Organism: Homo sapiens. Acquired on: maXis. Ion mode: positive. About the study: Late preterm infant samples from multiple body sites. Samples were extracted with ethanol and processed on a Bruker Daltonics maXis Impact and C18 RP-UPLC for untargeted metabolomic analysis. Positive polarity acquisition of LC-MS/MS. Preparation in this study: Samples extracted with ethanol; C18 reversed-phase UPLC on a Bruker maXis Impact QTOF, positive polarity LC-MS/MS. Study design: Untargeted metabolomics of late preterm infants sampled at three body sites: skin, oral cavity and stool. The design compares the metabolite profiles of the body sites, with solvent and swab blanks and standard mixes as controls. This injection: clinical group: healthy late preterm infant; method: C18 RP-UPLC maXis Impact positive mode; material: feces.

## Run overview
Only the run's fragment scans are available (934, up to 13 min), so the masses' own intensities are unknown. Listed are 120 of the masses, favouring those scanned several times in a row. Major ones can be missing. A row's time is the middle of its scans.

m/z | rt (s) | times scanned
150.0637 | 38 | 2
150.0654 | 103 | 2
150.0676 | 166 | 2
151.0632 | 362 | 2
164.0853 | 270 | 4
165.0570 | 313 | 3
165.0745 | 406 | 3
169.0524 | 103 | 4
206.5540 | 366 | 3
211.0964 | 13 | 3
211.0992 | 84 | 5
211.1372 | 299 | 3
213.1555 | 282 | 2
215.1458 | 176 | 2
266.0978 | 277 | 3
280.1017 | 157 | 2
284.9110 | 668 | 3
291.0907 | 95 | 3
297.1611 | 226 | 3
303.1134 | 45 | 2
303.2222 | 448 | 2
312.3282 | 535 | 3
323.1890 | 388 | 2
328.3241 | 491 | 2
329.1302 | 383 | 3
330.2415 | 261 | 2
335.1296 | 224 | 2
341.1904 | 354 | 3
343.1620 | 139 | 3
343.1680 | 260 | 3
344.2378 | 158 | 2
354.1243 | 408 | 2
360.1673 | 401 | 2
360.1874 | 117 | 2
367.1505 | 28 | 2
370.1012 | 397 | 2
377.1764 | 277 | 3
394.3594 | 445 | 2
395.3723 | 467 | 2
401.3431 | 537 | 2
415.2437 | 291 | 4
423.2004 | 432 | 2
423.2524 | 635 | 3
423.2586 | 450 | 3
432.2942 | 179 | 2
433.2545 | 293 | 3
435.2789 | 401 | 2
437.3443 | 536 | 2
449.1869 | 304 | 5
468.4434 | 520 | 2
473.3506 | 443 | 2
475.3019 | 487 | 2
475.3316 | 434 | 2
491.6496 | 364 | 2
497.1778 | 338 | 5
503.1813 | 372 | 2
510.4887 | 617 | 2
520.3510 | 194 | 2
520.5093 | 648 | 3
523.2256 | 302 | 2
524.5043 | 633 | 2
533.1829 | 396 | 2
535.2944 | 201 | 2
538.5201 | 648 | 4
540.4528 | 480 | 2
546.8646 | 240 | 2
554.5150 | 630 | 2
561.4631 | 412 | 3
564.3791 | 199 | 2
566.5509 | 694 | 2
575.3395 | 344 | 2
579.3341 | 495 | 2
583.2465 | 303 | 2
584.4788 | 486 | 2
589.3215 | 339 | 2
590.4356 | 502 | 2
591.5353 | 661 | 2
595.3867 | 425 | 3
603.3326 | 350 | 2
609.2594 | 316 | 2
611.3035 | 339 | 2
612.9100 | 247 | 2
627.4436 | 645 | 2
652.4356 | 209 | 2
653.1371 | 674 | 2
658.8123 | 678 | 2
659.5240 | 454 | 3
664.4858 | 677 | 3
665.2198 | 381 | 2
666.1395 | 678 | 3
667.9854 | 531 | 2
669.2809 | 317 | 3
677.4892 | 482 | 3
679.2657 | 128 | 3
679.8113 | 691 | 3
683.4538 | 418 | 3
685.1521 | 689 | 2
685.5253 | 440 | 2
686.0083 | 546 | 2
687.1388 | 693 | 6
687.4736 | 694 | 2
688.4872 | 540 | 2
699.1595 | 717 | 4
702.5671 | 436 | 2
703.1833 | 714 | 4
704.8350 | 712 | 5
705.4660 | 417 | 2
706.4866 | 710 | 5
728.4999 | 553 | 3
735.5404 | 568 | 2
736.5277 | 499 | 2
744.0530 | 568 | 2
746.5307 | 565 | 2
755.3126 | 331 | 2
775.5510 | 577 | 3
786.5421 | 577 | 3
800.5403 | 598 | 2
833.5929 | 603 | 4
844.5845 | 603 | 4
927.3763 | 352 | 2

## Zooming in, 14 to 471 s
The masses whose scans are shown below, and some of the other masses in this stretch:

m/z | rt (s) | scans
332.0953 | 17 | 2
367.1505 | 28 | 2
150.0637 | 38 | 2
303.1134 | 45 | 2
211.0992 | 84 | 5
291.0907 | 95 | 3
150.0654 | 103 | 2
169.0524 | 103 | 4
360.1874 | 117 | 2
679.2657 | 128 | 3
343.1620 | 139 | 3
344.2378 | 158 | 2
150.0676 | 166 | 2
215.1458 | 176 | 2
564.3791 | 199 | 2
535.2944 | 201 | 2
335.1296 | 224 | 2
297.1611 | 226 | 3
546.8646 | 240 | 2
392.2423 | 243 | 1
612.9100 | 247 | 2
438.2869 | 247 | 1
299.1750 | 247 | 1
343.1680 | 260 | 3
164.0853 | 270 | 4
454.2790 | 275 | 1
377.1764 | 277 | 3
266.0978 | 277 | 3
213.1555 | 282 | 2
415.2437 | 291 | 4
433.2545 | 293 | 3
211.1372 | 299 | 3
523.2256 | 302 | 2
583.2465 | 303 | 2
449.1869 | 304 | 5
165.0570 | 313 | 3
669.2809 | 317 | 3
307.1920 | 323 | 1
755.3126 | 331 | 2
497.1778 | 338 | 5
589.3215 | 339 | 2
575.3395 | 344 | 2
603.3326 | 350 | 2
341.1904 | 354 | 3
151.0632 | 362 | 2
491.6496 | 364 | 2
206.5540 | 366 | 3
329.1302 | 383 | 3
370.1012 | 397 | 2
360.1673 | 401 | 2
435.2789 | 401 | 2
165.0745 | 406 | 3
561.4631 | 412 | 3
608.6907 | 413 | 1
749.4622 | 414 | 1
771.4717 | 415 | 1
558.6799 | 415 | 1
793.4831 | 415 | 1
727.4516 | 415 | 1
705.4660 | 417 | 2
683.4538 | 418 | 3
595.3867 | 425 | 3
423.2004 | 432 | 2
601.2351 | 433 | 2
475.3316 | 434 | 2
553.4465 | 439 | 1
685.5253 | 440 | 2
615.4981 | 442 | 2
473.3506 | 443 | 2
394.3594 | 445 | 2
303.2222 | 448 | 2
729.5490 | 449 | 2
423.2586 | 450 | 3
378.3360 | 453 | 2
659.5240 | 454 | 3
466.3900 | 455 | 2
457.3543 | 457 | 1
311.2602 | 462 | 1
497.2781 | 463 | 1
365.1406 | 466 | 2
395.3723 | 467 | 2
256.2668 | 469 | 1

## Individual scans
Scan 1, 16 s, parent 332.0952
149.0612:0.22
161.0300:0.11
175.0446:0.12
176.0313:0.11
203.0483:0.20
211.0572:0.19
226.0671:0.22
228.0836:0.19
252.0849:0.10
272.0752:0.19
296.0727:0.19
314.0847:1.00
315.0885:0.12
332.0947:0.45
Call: [M+Na]+ of C11H19NO9: N-acetylneuraminate, CC(=O)NC1C(O)CC(O)(C(=O)O)OC1C(O)C(O)CO, or an isomer much like it. Class: Organooxygen compounds.
Candidates for C11H19NO9 [M+Na]+, with the chance of each:
N-acetylneuraminate, CC(=O)NC1C(O)CC(O)(C(=O)O)OC1C(O)C(O)CO, p=48%
CC(=O)NC(C(O)C(O)CO)C1OC(O)(C(=O)O)CC1O, p=9%
Aceneuramic acid, CC(=O)NC(C(O)CC(=O)C(=O)O)C(O)C(O)C(O)CO, p=7%
CC(=O)N(O)C1C(O)CC(O)(C(=O)O)OC1CC(O)CO, p=6%
something else, p=30%
Peak assignments:
149.0612 = C9H9O2+
211.0572 = C8H12NaO5+
226.0671 = C8H13NNaO5+
228.0836 = C8H15NNaO5+
252.0849 = C10H15NNaO5+ loss of CH4O4
272.0752 = C9H15NNaO7+ loss of C2H4O2
314.0847 = C11H17NNaO8+ loss of H2O
332.0947 = precursor

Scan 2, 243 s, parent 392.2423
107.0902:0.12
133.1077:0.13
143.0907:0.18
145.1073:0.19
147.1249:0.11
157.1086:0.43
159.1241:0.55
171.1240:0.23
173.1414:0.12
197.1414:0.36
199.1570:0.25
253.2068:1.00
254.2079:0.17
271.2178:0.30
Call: Tentative composition C22H34NO5+. Another ion of the same compound would help confirm this.

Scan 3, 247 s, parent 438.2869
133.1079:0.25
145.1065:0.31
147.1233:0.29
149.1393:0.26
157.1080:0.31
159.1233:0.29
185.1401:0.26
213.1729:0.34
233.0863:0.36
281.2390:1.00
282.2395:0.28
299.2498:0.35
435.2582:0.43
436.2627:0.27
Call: Tentative composition C22H41NNaO6+. Another ion of the same compound would help confirm this.

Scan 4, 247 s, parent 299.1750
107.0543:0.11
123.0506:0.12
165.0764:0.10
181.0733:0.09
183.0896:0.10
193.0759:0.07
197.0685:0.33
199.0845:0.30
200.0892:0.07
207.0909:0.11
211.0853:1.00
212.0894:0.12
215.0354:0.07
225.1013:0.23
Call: Tentative composition C18H23N2O2+. Another ion of the same compound would help confirm this. Some main peaks are unassigned, so the spectrum may be mixed.

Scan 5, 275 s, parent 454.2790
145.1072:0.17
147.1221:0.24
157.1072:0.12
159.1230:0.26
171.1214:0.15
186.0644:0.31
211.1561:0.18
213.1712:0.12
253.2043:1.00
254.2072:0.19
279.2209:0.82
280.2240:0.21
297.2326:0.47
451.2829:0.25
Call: No confident formula. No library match.

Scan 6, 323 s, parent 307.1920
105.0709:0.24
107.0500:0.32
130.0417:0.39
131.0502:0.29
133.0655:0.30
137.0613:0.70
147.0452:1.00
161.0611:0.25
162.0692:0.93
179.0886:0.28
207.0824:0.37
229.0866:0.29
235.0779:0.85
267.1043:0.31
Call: Tentatively the lipid FA 18:5;O2 (C18H26O4, [M+H]+). A better scan would help confirm this.
Peak assignments:
105.0709 = C8H9+
107.0500 = C7H7O+
131.0502 = C9H7O+
133.0655 = C9H9O+
137.0613 = C8H9O2+
147.0452 = C9H7O2+
161.0611 = C10H9O2+

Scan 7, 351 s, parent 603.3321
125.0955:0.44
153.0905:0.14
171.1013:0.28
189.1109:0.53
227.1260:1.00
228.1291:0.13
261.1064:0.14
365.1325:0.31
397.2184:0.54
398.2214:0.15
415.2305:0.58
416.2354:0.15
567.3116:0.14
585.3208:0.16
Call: Ion formula C30H51O12+; adduct and structure open. Another ion of the same compound would help confirm this.
Peak assignments:
125.0955 = C8H13O+
153.0905 = C9H13O2+
171.1013 = C9H15O3+
189.1109 = C9H17O4+
227.1260 = C12H19O4+
397.2184 = C21H33O7+
415.2305 = C21H35O8+
567.3116 = C30H47O10+ loss of 2 H2O
585.3208 = C30H49O11+ loss of H2O

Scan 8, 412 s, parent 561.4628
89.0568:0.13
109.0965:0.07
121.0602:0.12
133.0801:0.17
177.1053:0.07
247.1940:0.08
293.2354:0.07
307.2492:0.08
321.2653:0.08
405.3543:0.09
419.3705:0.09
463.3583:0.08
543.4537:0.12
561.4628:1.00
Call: Losses from the precursor: H2O to 543.4537. No confident formula. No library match.

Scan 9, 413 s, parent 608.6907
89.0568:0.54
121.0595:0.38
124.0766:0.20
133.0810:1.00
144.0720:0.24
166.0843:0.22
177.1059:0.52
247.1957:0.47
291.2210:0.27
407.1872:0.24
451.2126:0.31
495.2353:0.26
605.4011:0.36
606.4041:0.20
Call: No confident formula. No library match.

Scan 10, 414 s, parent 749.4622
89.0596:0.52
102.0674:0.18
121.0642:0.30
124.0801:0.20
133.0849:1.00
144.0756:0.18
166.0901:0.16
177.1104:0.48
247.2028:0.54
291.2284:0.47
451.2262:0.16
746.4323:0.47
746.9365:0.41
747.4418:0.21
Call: Low-mass fragments fit 89.0596 C4H9O2+. Possible markers: 89.0596 (polyethylene glycol unit). No confident formula. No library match.

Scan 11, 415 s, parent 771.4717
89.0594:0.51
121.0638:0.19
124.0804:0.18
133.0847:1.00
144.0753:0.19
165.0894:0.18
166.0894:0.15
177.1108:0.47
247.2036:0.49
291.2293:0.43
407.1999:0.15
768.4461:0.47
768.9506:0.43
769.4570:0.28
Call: Low-mass fragments fit 144.0753 C5H10N3O2+, 89.0594 C4H9O2+. Possible markers: 89.0594 (polyethylene glycol unit). No confident formula. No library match.

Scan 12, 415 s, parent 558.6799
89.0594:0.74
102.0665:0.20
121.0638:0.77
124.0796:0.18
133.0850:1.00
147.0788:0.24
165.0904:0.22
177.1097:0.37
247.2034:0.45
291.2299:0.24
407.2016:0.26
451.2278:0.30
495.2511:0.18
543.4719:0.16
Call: Low-mass fragments fit 89.0594 C4H9O2+. Possible markers: 89.0594 (polyethylene glycol unit). No confident formula. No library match.

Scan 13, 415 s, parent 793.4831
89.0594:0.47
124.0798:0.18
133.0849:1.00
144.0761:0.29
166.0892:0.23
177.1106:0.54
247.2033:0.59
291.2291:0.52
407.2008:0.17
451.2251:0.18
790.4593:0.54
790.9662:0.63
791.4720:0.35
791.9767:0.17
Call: Low-mass fragments fit 89.0594 C4H9O2+. Possible markers: 89.0594 (polyethylene glycol unit). No confident formula. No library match.

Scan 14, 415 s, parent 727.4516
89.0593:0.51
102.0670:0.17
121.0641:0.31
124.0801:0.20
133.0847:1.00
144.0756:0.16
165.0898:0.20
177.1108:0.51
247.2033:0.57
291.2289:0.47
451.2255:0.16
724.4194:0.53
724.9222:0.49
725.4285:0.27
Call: Low-mass fragments fit 89.0593 C4H9O2+. Possible markers: 89.0593 (polyethylene glycol unit). No confident formula. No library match.

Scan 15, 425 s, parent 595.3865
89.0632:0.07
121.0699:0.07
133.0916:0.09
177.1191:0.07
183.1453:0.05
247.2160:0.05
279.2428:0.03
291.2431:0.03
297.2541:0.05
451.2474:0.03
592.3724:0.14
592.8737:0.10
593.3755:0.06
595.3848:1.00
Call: Tentative composition C31H56NaO9+. A better scan would help confirm this.

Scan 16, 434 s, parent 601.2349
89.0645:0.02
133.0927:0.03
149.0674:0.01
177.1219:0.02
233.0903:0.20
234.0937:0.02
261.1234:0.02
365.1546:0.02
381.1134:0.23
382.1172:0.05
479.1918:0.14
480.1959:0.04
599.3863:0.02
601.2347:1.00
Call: Formula candidates: C25H37N4O13+ 0.10. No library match.

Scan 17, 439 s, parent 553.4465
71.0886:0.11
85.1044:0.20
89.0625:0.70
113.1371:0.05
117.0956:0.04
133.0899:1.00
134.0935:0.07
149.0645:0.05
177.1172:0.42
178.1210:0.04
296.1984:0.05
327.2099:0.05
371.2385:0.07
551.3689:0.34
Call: Tentative composition C28H61N2O8+. Another ion of the same compound would help confirm this. Some main peaks are unassigned, so the spectrum may be mixed.

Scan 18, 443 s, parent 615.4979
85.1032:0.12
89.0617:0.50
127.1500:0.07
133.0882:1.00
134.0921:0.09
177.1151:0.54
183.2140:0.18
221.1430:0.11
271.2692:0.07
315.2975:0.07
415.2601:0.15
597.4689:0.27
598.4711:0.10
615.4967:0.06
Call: Tentative composition C37H68NaO5+. The call may need more than this one scan. Some main peaks are unassigned, so the spectrum may be mixed.

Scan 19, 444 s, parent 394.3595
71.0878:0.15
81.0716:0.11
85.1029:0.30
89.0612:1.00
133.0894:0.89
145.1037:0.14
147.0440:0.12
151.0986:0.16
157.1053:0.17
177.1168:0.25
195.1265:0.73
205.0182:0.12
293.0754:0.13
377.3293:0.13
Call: Low-mass fragments fit 89.0612 C4H9O2+, 85.1029 C6H13+, 81.0716 C6H9+. Possible markers: 89.0612 (polyethylene glycol unit). No confident formula. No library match.

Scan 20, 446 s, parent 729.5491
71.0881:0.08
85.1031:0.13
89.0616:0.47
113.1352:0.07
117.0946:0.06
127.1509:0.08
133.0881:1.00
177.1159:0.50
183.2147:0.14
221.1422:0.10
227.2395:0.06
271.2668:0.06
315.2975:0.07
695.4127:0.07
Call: Low-mass fragments fit 89.0616 C4H9O2+, 85.1031 C6H13+. Possible markers: 89.0616 (polyethylene glycol unit). No confident formula. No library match.

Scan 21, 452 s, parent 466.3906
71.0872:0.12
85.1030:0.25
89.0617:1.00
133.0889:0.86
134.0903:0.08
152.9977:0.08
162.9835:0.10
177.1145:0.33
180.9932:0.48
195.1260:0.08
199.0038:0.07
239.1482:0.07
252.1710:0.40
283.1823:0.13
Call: Low-mass fragments fit 89.0617 C4H9O2+, 85.1030 C6H13+, 71.0872 C5H11+. Possible markers: 89.0617 (polyethylene glycol unit). No confident formula. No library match.

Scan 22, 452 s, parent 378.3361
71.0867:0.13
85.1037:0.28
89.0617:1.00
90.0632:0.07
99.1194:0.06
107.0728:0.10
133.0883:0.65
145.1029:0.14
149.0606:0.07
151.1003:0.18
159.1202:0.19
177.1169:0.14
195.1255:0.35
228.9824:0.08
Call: Low-mass fragments fit 89.0617 C4H9O2+, 71.0867 C5H11+. Possible markers: 89.0617 (polyethylene glycol unit). No confident formula. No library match.

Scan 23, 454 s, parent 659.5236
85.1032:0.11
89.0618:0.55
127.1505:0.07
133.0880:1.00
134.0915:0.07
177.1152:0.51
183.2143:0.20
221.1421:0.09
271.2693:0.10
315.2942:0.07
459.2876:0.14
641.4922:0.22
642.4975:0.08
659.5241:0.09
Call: Tentative composition C39H72NaO6+. The call may need more than this one scan. Some main peaks are unassigned, so the spectrum may be mixed.

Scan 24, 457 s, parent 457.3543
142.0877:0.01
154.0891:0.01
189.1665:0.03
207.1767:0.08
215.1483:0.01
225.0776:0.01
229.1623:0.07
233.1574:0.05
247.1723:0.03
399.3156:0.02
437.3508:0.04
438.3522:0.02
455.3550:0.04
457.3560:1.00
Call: Tentative composition C24H50NaO6+. Another ion of the same compound would help confirm this.

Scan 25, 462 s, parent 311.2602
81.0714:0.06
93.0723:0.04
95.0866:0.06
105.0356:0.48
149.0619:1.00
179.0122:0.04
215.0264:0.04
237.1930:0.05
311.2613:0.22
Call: Low-mass fragments fit 95.0866 C7H11+, 81.0714 C6H9+. No confident formula. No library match.

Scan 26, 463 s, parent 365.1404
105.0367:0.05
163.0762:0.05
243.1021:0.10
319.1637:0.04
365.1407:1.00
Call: Ion C20H22NaO5+, likely [M+Na]+ of C20H22O5; structure open. Class: Benzene and substituted derivatives. A better scan would help confirm this.
Candidates for C20H22O5 [M+Na]+, with the chance of each:
Di(propylene glycol) dibenzoate, CC(COCC(C)OC(=O)c1ccccc1)OC(=O)c1ccccc1, p=20%
2-(2-benzoyloxypropoxy)propyl benzoate, CC(COC(=O)c1ccccc1)OCC(C)OC(=O)c1ccccc1, p=15%
3-(3-benzoyloxypropoxy)propyl benzoate, O=C(OCCCOCCCOC(=O)c1ccccc1)c1ccccc1, p=10%
2-(1-benzoyloxypropan-2-yloxy)propyl benzoate, CC(COC(=O)c1ccccc1)OC(C)COC(=O)c1ccccc1, p=5%
something else, p=50%
Peak assignments:
163.0762 = C10H11O2+
365.1407 = precursor

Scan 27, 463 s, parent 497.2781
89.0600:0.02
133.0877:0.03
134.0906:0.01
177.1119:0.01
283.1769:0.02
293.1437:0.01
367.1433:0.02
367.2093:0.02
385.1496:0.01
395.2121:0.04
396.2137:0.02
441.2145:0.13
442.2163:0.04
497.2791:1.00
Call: Tentative composition C24H42NaO9+. A better scan would help confirm this.
Peak assignments:
89.0600 = C4H9O2+
133.0877 = C6H13O3+
177.1119 = C8H17O4+
283.1769 = C12H27O7+
385.1496 = C16H26NaO9+
441.2145 = C20H34NaO9+ loss of C4H8

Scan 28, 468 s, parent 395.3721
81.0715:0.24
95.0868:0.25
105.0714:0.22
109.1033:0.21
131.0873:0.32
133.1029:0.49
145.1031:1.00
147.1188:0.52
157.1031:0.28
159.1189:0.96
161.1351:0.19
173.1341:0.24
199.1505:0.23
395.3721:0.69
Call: Tentative composition C29H47+. Class: Steroids and steroid derivatives. A better scan would help confirm this.
Peak assignments:
81.0715 = C6H9+
95.0868 = C7H11+
105.0714 = C8H9+
131.0873 = C10H11+
133.1029 = C10H13+
145.1031 = C11H13+
147.1188 = C11H15+
157.1031 = C12H13+
159.1189 = C12H15+
173.1341 = C13H17+
199.1505 = C15H19+
395.3721 = precursor

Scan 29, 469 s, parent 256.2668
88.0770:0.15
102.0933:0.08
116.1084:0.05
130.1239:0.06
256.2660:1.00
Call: Tentatively Palmitamide, CCCCCCCCCCCCCCCC(N)=O or a related isomer (C16H33NO, [M+H]+). A better scan would help confirm this.
Candidates for C16H33NO [M+H]+, with the chance of each:
Palmitamide, CCCCCCCCCCCCCCCC(N)=O, p=28%
N-tetradecylacetamide, CCCCCCCCCCCCCCNC(C)=O, p=3%
something else, p=69%
Peak assignments:
88.0770 = C4H10NO+
102.0933 = C5H12NO+
116.1084 = C6H14NO+
130.1239 = C7H16NO+
256.2660 = precursor

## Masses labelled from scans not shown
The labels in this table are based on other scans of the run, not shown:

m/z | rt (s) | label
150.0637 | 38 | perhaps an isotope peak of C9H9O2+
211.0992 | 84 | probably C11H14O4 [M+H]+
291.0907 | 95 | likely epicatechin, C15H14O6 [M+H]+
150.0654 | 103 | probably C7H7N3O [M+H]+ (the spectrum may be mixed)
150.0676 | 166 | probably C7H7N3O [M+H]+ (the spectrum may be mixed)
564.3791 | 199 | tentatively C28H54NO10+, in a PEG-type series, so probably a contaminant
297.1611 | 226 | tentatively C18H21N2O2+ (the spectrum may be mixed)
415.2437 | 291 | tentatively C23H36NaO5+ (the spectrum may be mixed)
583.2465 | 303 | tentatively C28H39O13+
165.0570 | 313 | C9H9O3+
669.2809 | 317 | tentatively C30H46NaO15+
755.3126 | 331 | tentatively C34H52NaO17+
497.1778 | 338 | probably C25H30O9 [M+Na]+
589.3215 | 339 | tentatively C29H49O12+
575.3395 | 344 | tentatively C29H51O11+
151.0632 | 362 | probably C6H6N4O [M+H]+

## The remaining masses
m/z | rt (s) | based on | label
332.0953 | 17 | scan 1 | N-acetylneuraminate or an isomer, C11H19NO9 [M+Na]+
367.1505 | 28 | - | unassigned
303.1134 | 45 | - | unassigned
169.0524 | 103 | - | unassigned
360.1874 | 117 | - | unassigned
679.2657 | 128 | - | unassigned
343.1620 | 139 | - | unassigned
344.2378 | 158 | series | likely a PEG-type polymer or detergent, in a series with steps of C2H4O
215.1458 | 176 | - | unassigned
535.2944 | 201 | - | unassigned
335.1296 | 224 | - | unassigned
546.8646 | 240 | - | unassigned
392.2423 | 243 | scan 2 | tentatively C22H34NO5+
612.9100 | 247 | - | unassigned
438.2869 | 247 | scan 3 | tentatively C22H41NNaO6+
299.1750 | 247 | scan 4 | tentatively C18H23N2O2+ (the spectrum may be mixed)
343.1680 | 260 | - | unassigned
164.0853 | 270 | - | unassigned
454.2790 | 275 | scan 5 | unassigned
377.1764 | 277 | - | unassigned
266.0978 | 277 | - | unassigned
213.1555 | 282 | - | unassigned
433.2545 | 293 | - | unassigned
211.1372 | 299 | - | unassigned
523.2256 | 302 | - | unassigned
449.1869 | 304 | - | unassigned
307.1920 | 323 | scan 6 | tentatively FA 18:5;O2, C18H26O4 [M+H]+
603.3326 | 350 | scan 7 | probably C30H51O12+
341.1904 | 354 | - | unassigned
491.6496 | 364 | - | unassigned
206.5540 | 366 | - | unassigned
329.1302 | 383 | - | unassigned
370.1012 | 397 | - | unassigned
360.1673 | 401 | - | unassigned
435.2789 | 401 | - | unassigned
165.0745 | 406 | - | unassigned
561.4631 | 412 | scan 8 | unassigned
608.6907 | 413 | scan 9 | unassigned
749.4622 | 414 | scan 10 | unassigned
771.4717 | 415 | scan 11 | unassigned
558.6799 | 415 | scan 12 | unassigned
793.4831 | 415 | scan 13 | unassigned
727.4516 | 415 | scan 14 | unassigned
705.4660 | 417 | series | likely a PEG-type polymer or detergent, in a series with steps of C2H4O
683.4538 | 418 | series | likely a PEG-type polymer or detergent, in a series with steps of C2H4O
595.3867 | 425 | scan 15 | tentatively C31H56NaO9+
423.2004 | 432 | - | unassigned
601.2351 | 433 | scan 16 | unassigned
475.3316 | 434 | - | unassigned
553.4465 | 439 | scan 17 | tentatively C28H61N2O8+ (the spectrum may be mixed)
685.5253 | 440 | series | likely a PEG-type polymer or detergent, in a series with steps of C2H4O
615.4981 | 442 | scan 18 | tentatively C37H68NaO5+ (the spectrum may be mixed)
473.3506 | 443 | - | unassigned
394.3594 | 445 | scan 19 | unassigned
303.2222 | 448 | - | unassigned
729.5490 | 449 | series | likely a PEG-type polymer or detergent, in a series with steps of C2H4O
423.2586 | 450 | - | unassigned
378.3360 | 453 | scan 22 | unassigned
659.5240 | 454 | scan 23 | tentatively C39H72NaO6+ (the spectrum may be mixed)
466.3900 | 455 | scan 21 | unassigned
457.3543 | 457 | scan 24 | tentatively C24H50NaO6+
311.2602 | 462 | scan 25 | unassigned
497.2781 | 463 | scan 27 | tentatively C24H42NaO9+
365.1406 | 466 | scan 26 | probably C20H22O5 [M+Na]+
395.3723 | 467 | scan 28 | tentatively C29H47+
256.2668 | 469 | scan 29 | tentatively Palmitamide or an isomer, C16H33NO [M+H]+, usually a lab contaminant